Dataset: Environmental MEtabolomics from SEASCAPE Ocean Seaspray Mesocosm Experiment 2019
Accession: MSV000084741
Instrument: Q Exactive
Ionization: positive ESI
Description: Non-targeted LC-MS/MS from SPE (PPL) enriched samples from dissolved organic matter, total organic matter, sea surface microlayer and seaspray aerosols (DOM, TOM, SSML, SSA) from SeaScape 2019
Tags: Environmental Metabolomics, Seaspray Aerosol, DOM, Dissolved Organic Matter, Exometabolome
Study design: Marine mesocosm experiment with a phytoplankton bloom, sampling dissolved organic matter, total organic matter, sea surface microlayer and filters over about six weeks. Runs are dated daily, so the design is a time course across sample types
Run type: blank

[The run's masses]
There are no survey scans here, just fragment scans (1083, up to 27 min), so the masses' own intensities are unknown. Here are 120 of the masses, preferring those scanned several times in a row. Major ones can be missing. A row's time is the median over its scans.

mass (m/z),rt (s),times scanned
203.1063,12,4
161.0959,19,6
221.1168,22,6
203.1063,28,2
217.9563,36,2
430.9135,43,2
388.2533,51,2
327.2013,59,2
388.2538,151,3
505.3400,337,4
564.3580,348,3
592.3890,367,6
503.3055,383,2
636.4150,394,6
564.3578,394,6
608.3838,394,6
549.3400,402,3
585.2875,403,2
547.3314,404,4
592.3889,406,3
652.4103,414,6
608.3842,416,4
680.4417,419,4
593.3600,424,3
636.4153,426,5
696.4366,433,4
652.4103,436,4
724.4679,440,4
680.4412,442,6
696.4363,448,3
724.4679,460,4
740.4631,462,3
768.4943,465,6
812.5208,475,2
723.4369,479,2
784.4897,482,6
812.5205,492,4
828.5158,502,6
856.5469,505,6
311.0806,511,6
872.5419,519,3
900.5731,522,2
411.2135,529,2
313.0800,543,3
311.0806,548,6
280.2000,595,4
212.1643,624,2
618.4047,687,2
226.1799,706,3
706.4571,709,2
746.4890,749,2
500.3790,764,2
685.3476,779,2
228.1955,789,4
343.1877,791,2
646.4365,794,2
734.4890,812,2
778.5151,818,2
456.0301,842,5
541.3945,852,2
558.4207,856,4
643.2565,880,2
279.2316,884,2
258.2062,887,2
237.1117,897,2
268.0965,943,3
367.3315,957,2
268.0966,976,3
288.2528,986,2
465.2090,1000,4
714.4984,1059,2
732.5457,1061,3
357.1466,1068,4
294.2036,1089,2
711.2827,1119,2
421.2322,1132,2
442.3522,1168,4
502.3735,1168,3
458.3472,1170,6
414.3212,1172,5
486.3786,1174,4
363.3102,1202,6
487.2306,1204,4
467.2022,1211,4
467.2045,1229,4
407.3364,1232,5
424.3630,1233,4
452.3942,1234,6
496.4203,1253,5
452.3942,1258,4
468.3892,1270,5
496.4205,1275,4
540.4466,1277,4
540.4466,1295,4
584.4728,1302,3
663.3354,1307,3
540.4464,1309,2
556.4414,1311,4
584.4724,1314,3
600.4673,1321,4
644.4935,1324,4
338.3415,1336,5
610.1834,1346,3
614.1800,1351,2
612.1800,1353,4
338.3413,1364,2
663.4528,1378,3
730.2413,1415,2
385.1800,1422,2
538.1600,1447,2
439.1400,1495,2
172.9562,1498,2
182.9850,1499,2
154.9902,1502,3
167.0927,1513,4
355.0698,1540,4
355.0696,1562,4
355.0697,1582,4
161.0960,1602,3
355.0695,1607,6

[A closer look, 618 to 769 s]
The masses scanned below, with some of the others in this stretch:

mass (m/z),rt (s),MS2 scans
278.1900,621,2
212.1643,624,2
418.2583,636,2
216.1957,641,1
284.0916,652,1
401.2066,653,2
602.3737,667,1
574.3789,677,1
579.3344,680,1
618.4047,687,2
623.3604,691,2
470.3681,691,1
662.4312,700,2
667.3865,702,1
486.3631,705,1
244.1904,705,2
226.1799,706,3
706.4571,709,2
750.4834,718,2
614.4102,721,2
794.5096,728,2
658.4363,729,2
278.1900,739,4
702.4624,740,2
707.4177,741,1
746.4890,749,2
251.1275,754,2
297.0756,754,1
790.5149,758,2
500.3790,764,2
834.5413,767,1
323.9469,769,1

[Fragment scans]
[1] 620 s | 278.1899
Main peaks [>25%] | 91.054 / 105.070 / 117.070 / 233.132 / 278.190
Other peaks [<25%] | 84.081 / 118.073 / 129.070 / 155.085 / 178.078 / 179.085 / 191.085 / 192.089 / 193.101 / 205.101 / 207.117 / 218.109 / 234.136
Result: Putatively Amitriptyline (C20H23N, [M+H]+): CN(C)CCC=C1c2ccccc2CCc2ccccc21. (Benzenoids > Dibenzocycloheptenes).
Peaks: 84.081 C5H10N+ (C15H14 lost) | 91.054 C7H7+ benzyl/tropylium | 105.070 C8H9+ (C12H15N lost) | 117.070 C9H9+ (C11H15N lost) | 129.070 C10H9+ (C10H15N lost) | 155.085 C12H11+ (C8H13N lost) | 179.085 C14H11+ (C6H13N lost) | 191.085 C15H11+ (C5H13N lost) | 193.101 C15H13+ (C5H11N lost) | 205.101 C16H13+ (C4H11N lost) | 207.117 C16H15+ (C4H9N lost) | 233.132 C18H17+ (C2H7N lost) | 278.190 precursor

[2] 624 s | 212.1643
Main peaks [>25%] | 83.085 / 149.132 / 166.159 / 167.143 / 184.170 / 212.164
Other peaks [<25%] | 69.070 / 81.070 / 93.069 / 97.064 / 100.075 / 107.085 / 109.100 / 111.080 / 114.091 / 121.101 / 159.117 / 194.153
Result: Composition C12H22NO2+; not identified further. (p = 1.00).
Peaks: 69.070 C5H9+ (C7H13NO2 lost) | 81.070 C6H9+ (C6H13NO2 lost) | 83.085 C6H11+ (C6H11NO2 lost) | 93.069 C7H9+ (C5H13NO2 lost) | 97.064 C6H9O+ (C6H13NO lost) | 100.075 C5H10NO+ (C7H12O lost) | 107.085 C8H11+ (C4H11NO2 lost) | 109.100 C8H13+ (C4H9NO2 lost) | 111.080 C7H11O+ (C5H11NO lost) | 114.091 C6H12NO+ (C6H10O lost) | 121.101 C9H13+ (C3H9NO2 lost) | 149.132 C11H17+ (CH5NO2 lost) | 159.117 C12H15+ (2 H2O + NH3 lost) | 166.159 C11H20N+ (CH2O2 lost) | 167.143 C11H19O+ (CH3NO lost) | 184.170 C11H22NO+ (CO lost) | 194.153 C12H20NO+ (H2O lost) | 212.164 precursor

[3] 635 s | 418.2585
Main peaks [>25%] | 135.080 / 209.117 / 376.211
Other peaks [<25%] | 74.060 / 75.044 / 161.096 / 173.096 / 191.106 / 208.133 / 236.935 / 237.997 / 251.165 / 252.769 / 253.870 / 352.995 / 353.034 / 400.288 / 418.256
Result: Ion C24H36NO5+, likely [M+H]+ of C24H35NO5; structure open. (p = 0.96). Class: Benzene and substituted derivatives.
Possible structures for C24H35NO5 [M+H]+ (probability): 0.14 CC(C)OCC(O)COc1ccc(C(C)(C)c2ccc(OCC(O)CN)cc2)cc1 (in silico) | 0.86 none of these
Peaks: 74.060 C3H8NO+ | 75.044 C3H7O2+ | 135.080 C9H11O+ | 161.096 C11H13O+ | 173.096 C12H13O+ | 191.106 C12H15O2+ | 208.133 C12H18NO2+ | 209.117 C12H17O3+ | 251.165 C18H21N+• | 376.211 C21H30NO5+ (C3H6 lost) | 418.256 precursor

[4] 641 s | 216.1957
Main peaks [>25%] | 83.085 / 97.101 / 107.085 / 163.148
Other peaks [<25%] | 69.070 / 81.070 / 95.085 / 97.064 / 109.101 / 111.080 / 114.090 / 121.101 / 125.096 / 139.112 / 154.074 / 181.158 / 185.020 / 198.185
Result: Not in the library, but it fragments like 3-hydroxylauric acid (CCCCCCCCCC(O)CC(=O)O) offset by -0.9840 = +HN -O. (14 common, 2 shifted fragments) Formula C12H25NO2, [M+H]+. Reads as O replaced by NH (such as acid to amide). The formula is firmer than the structure.
Peaks: 81.070 C6H9+ | 83.085 C6H11+ (C6H15NO2 lost) | 95.085 C7H11+ | 97.064 C6H9O+ | 97.101 C7H13+ (C5H13NO2 lost) | 107.085 C8H11+ | 109.101 C8H13+ | 111.080 C7H11O+ | 114.090 C6H12NO+ (C6H14O lost) | 121.101 C9H13+ | 139.112 C9H15O+ | 163.148 C12H19+ (2 H2O + NH3 lost) | 181.158 C12H21O+ (H2O + NH3 lost) | 198.185 C12H24NO+ (H2O lost)

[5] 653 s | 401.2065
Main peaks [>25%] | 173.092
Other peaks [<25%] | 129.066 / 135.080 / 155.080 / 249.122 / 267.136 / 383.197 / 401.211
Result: Ion C22H29N2O5+, likely [M+H]+ of C22H28N2O5; structure open. (p = 0.99).
Peaks: 129.066 C5H9N2O2+ | 135.080 C9H11O+ | 173.092 C7H13N2O3+ | 383.197 C22H27N2O4+ (H2O lost) | 401.211 precursor

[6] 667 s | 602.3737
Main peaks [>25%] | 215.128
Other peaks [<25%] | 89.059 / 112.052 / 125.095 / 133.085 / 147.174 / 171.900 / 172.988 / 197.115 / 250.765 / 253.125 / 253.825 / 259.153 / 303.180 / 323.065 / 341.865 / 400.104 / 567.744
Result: Ion C27H56NO13+, likely [M+NH4]+ of C27H52O13; structure open. (p = 0.94).
Possible structures for C27H52O13 [M+NH4]+ (probability): 0.15 O=C(O)CCCCCCCC(=O)OCCOCCOCCOCCOCCOCCOCCOCCOCCO (in silico) | 0.07 O=C(CCCCCCCC(=O)OCCOCCOCCOCCOCCO)OCCOCCOCCOCCO (in silico) | 0.78 none of these
Peaks: 89.059 C4H9O2+ | 125.095 C8H13O+ | 133.085 C6H13O3+ | 215.128 C11H19O4+ | 259.153 C13H23O5+ | 303.180 C15H27O6+

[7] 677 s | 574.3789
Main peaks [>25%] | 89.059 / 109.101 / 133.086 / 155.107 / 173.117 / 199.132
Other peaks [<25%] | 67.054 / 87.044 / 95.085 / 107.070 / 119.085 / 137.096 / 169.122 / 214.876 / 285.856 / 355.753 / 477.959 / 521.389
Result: Ion C26H56NO12+, likely [M+NH4]+ of C26H52O12; structure open. (p = 0.95).
Peaks: 67.054 C5H7+ | 87.044 C4H7O2+ | 89.059 C4H9O2+ | 95.085 C7H11+ | 107.070 C4H11O3+ | 109.101 C8H13+ | 119.085 C9H11+ | 133.086 C6H13O3+ | 137.096 C9H13O+ | 155.107 C9H15O2+ | 169.122 C10H17O2+ | 173.117 C9H17O3+ | 199.132 C11H19O3+

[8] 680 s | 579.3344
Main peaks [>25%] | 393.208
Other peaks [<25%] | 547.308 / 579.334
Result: Elutes with scan 7, and the two masses fit one molecule, C26H52O12, as [M+NH4]+ there and [M+Na]+ here. That would make the ion C26H52NaO12+.
Peaks: 393.208 C16H34NaO9+ (C10H18O3 lost) | 547.308 C25H48NaO11+ (CH4O lost) | 579.334 precursor

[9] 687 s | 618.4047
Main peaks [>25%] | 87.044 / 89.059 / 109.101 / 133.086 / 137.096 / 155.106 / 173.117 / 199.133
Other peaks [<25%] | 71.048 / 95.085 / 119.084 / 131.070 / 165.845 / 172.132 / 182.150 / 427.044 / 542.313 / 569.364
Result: Tentative composition C28H60NO13+. (p = 0.51).
Peaks: 71.048 C4H7O+ | 87.044 C4H7O2+ | 89.059 C4H9O2+ | 95.085 C7H11+ | 109.101 C8H13+ | 119.084 C9H11+ | 131.070 C6H11O3+ | 133.086 C6H13O3+ | 137.096 C9H13O+ | 155.106 C9H15O2+ | 173.117 C9H17O3+ | 199.133 C11H19O3+

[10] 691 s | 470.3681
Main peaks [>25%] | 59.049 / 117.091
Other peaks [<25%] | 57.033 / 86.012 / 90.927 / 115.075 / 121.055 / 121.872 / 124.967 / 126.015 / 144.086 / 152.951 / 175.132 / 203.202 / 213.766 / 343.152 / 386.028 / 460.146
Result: Ion C23H52NO8+, likely [M+NH4]+ of C23H48O8; structure open. (p = 0.89). Class: Organooxygen compounds. This scan alone may not settle the call.
Possible structures for C23H48O8 [M+NH4]+ (probability): 0.19 CCOC(C)COC(C)COC(C)COC(C)COC(C)COC(C)COC(C)CO | 0.12 CCOCC(C)OCC(C)OCC(C)OCC(C)OCC(C)OCC(C)OCC(C)O | 0.69 none of these
Peaks: 57.033 C3H5O+ | 59.049 C3H7O+ | 115.075 C6H11O2+ | 117.091 C6H13O2+ | 175.132 C9H19O3+

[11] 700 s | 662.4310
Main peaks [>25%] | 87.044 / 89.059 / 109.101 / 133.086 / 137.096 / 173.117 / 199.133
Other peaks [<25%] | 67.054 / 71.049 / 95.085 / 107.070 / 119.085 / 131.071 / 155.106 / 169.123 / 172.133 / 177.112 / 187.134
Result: Tentative composition C30H64NO14+. (p = 0.51).
Peaks: 67.054 C5H7+ | 71.049 C4H7O+ | 87.044 C4H7O2+ | 89.059 C4H9O2+ | 95.085 C7H11+ | 107.070 C4H11O3+ | 109.101 C8H13+ | 119.085 C9H11+ | 131.071 C6H11O3+ | 133.086 C6H13O3+ | 137.096 C9H13O+ | 155.106 C9H15O2+ | 169.123 C10H17O2+ | 172.133 C9H18NO2+ | 173.117 C9H17O3+ | 177.112 C8H17O4+ | 199.133 C11H19O3+

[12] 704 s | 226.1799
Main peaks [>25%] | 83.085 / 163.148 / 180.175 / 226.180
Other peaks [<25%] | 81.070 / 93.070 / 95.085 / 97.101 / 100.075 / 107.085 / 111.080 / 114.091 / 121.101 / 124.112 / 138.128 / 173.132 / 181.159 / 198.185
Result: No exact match. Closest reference: Brassylic acid, O=C(O)CCCCCCCCCCCC(=O)O ([M+H-H2O]+ 227.1642), shifted by -0.9840 (+HN -O). (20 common, 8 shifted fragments) That gives C13H24NO2+. The link is tentative.
Peaks: 81.070 C6H9+ (C7H15NO2 lost) | 83.085 C6H11+ (C7H13NO2 lost) | 93.070 C7H9+ (C6H15NO2 lost) | 95.085 C7H11+ (C6H13NO2 lost) | 97.101 C7H13+ (C6H11NO2 lost) | 100.075 C5H10NO+ (C8H14O lost) | 107.085 C8H11+ (C5H13NO2 lost) | 111.080 C7H11O+ (C6H13NO lost) | 114.091 C6H12NO+ (C7H12O lost) | 121.101 C9H13+ (C4H11NO2 lost) | 124.112 C8H14N+ (C5H10O2 lost) | 138.128 C9H16N+ (C4H8O2 lost) | 163.148 C12H19+ (CH5NO2 lost) | 173.132 C13H17+ (2 H2O + NH3 lost) | 180.175 C12H22N+ (CH2O2 lost) | 181.159 C12H21O+ (CH3NO lost) | 226.180 precursor

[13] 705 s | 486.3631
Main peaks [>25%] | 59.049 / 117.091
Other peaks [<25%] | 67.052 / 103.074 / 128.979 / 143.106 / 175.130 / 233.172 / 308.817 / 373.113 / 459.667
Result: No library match. No formula scored well. Fragments with one fitting formula: 117.091 C6H13O2+, 59.049 C3H7O+.

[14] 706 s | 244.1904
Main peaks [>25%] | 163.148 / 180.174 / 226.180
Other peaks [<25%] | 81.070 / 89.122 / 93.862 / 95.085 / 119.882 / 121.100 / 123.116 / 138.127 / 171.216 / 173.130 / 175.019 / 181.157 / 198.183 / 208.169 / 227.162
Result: Ion C13H26NO3+, likely [M+H]+ of C13H25NO3; structure open. (p = 0.94). Class: Fatty Acyls.
Possible structures for C13H25NO3 [M+H]+ (probability): 0.21 13-amino-13-oxotridecanoic acid, NC(=O)CCCCCCCCCCCC(=O)O (in silico) | 0.79 none of these
Peaks: 81.070 C6H9+ (C7H17NO3 lost) | 95.085 C7H11+ (C6H15NO3 lost) | 121.100 C9H13+ | 123.116 C9H15+ (C4H11NO3 lost) | 138.127 C9H16N+ (C4H10O3 lost) | 163.148 C12H19+ | 180.174 C12H22N+ (CH2O2 + H2O lost) | 208.169 C13H22NO+ (2 H2O lost) | 226.180 C13H24NO2+ (H2O lost)

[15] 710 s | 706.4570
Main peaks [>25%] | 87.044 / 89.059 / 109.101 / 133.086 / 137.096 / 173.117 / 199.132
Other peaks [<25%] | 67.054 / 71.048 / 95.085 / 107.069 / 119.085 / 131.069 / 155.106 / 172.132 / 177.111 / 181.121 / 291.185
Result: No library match. No formula scored well. Fragments with one fitting formula: 173.117 C9H17O3+, 155.106 C9H15O2+, 137.096 C9H13O+, 133.086 C6H13O3+, 119.085 C9H11+, 109.101 C8H13+, 95.085 C7H11+, 89.059 C4H9O2+, 87.044 C4H7O2+, 67.054 C5H7+. Commonly read as 133.086 (polyethylene glycol unit), 89.059 (polyethylene glycol unit), though other structures fit.

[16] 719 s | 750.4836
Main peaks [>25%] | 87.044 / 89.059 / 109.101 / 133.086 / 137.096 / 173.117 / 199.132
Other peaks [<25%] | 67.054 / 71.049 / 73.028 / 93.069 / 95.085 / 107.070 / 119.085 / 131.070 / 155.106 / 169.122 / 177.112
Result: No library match. Ranked ion formulas (unconfirmed): C34H72NO16+ 0.38. Fragments with one fitting formula: 173.117 C9H17O3+, 155.106 C9H15O2+, 137.096 C9H13O+, 133.086 C6H13O3+, 131.070 C6H11O3+, 119.085 C9H11+, 109.101 C8H13+, 107.070 C4H11O3+, 95.085 C7H11+, 93.069 C7H9+, 89.059 C4H9O2+, 87.044 C4H7O2+, 73.028 C3H5O2+, 71.049 C4H7O+, 67.054 C5H7+. Commonly read as 133.086 (polyethylene glycol unit), 89.059 (polyethylene glycol unit), though other structures fit.

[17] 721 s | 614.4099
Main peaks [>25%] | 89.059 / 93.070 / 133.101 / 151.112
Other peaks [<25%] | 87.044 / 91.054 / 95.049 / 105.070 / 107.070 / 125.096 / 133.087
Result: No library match. Ranked ion formulas (unconfirmed): C29H60NO12+ 0.87. The first would be C29H56O12 as [M+NH4]+. If C29H60NO12+: fragments: 151.112 C10H15O+, 133.101 C10H13+, 125.096 C8H13O+, 105.070 C8H9+, 93.070 C7H9+, 91.054 C7H7+, 89.059 C4H9O2+.

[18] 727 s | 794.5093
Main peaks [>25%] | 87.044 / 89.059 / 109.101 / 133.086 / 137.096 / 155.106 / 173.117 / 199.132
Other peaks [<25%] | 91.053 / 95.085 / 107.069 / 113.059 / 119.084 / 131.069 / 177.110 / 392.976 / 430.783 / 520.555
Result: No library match. No formula scored well. Fragments with one fitting formula: 173.117 C9H17O3+, 155.106 C9H15O2+, 137.096 C9H13O+, 133.086 C6H13O3+, 113.059 C6H9O2+, 109.101 C8H13+, 95.085 C7H11+, 89.059 C4H9O2+, 87.044 C4H7O2+. Commonly read as 133.086 (polyethylene glycol unit), 89.059 (polyethylene glycol unit), though other structures fit.

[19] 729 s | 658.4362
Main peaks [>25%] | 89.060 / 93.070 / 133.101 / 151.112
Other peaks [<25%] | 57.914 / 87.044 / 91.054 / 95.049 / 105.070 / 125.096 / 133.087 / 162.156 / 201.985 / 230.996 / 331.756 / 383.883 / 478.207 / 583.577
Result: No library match. Ranked ion formulas (unconfirmed): C31H64NO13+ 0.76. The first would be C31H60O13 as [M+NH4]+. If C31H64NO13+: fragments: 151.112 C10H15O+, 133.101 C10H13+, 133.087 C6H13O3+, 125.096 C8H13O+, 105.070 C8H9+, 93.070 C7H9+, 91.054 C7H7+, 89.060 C4H9O2+, 87.044 C4H7O2+.

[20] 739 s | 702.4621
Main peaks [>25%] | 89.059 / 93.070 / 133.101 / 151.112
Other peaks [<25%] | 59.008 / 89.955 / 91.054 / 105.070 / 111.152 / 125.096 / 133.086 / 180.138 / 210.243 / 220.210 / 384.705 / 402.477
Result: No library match. Ranked ion formulas (unconfirmed): C33H68NO14+ 0.59. The first would be C33H64O14 as [M+NH4]+. If C33H68NO14+: fragment formulas: 151.112 C10H15O+, 133.101 C10H13+, 133.086 C6H13O3+, 125.096 C8H13O+, 105.070 C8H9+, 93.070 C7H9+, 91.054 C7H7+, 89.059 C4H9O2+.

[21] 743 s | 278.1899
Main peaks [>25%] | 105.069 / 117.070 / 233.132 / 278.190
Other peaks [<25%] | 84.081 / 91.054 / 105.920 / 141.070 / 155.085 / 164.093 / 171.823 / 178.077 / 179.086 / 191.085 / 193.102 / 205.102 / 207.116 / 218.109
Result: Composition C20H24N+; not identified further. (p = 1.00). Class: Dibenzocycloheptenes.
Peaks: 84.081 C5H10N+ (C15H14 lost) | 91.054 C7H7+ (C13H17N lost) | 105.069 C8H9+ (C12H15N lost) | 117.070 C9H9+ (C11H15N lost) | 155.085 C12H11+ (C8H13N lost) | 179.086 C14H11+ (C6H13N lost) | 191.085 C15H11+ (C5H13N lost) | 205.102 C16H13+ (C4H11N lost) | 207.116 C16H15+ (C4H9N lost) | 233.132 C18H17+ (C2H7N lost) | 278.190 precursor

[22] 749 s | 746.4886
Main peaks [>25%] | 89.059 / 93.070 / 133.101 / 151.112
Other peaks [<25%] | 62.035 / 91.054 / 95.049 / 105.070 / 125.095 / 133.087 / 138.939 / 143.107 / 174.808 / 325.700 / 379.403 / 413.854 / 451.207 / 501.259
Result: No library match. No formula scored well. Fragments with one fitting formula: 151.112 C10H15O+, 133.101 C10H13+, 125.095 C8H13O+, 105.070 C8H9+, 93.070 C7H9+, 91.054 C7H7+, 89.059 C4H9O2+. Commonly read as 89.059 (polyethylene glycol unit), though other structures fit.

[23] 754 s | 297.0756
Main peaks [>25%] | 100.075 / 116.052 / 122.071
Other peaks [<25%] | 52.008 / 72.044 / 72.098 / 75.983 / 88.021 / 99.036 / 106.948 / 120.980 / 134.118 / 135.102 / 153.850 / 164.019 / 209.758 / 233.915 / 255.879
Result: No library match. No formula scored well. Fragments with one fitting formula: 122.071 C6H8N3+, 100.075 C5H10NO+, 72.044 C3H6NO+.

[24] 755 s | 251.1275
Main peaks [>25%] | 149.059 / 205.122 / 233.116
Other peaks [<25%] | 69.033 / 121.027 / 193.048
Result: Ion C14H19O4+, likely [M+H]+ of C14H18O4; structure open. (p = 0.99). Class: Organooxygen compounds.
Possible structures for C14H18O4 [M+H]+ (probability): 0.22 5-(4-ethoxyphenyl)-3-methyl-5-oxopentanoic acid, CCOc1ccc(C(=O)CC(C)CC(=O)O)cc1 | 0.17 6-(4-ethoxyphenyl)-6-oxohexanoic acid, CCOc1ccc(C(=O)CCCCC(=O)O)cc1 | 0.61 none of these
Peaks: 69.033 C4H5O+ (C10H14O3 lost) | 149.059 C9H9O2+ (C5H10O2 lost) | 205.122 C13H17O2+ (CH2O2 lost) | 233.116 C14H17O3+ (H2O lost)

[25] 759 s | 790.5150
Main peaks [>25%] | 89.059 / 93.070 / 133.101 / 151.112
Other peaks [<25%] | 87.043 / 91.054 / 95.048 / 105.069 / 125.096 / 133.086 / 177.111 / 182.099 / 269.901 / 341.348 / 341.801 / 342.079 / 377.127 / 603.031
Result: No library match. No formula scored well. Fragments with one fitting formula: 151.112 C10H15O+, 133.101 C10H13+, 125.096 C8H13O+, 93.070 C7H9+, 91.054 C7H7+, 89.059 C4H9O2+. Commonly read as 89.059 (polyethylene glycol unit), though other structures fit.

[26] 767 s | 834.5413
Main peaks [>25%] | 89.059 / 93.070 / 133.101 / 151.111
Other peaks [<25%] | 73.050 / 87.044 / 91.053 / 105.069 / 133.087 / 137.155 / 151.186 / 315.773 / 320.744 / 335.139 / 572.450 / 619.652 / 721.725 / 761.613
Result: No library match. No formula scored well. Fragments with one fitting formula: 151.111 C10H15O+, 133.101 C10H13+, 93.070 C7H9+, 91.053 C7H7+, 89.059 C4H9O2+, 87.044 C4H7O2+. Commonly read as 89.059 (polyethylene glycol unit), though other structures fit.

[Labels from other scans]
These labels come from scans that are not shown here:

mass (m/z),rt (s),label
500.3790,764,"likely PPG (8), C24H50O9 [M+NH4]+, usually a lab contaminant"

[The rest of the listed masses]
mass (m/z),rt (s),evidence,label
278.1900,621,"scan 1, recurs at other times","putatively Amitriptyline, C20H23N [M+H]+ (perhaps background, or a peak's tail)"
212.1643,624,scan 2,C12H22NO2+
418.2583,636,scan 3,probably C24H35NO5 [M+H]+
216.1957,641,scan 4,probably C12H25NO2 [M+H]+
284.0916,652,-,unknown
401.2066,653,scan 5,probably C22H28N2O5 [M+H]+
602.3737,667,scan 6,probably C27H52O13 [M+NH4]+
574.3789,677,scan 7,"probably C26H52O12 [M+NH4]+, in a PEG-type series, so probably a contaminant"
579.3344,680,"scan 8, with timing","probably [M+Na]+ of the molecule that gives 574.3789 (C26H52O12), in a PEG-type series, so probably a contaminant"
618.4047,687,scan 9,"tentatively C28H60NO13+, in a PEG-type series, so probably a contaminant"
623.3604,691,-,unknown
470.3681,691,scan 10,probably C23H48O8 [M+NH4]+
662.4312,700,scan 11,"tentatively C30H64NO14+, in a PEG-type series, so probably a contaminant"
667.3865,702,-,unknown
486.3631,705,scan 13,unknown
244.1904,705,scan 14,probably C13H25NO3 [M+H]+
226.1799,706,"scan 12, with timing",probably [M+H-H2O]+ of the molecule that gives 244.1904 (C13H25NO3)
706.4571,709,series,"likely an ethoxylated polymer, in a series 44.026 Da apart in neutral mass"
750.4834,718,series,"likely an ethoxylated polymer, in a series 44.026 Da apart in neutral mass"
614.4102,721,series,"likely an ethoxylated polymer, in a series 44.026 Da apart in neutral mass"
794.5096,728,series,"likely an ethoxylated polymer, in a series 44.026 Da apart in neutral mass"
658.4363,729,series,"likely an ethoxylated polymer, in a series 44.026 Da apart in neutral mass"
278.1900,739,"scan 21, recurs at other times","C20H24N+ (perhaps background, or a peak's tail)"
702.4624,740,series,"likely an ethoxylated polymer, in a series 44.026 Da apart in neutral mass"
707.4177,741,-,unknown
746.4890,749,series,"likely an ethoxylated polymer, in a series 44.026 Da apart in neutral mass"
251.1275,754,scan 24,probably C14H18O4 [M+H]+
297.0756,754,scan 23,unknown
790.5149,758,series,"likely an ethoxylated polymer, in a series 44.026 Da apart in neutral mass"
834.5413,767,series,"likely an ethoxylated polymer, in a series 44.026 Da apart in neutral mass"
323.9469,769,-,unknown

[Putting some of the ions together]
- At 677 s, 2 masses probably come from one molecule, C26H52O12, in a PEG-type series, so probably a contaminant: 574.3789 [M+NH4]+ and 579.3344 [M+Na]+.
- At 705 s, 2 masses probably come from one molecule, C13H25NO3: 244.1904 [M+H]+ and 226.1799 [M+H-H2O]+.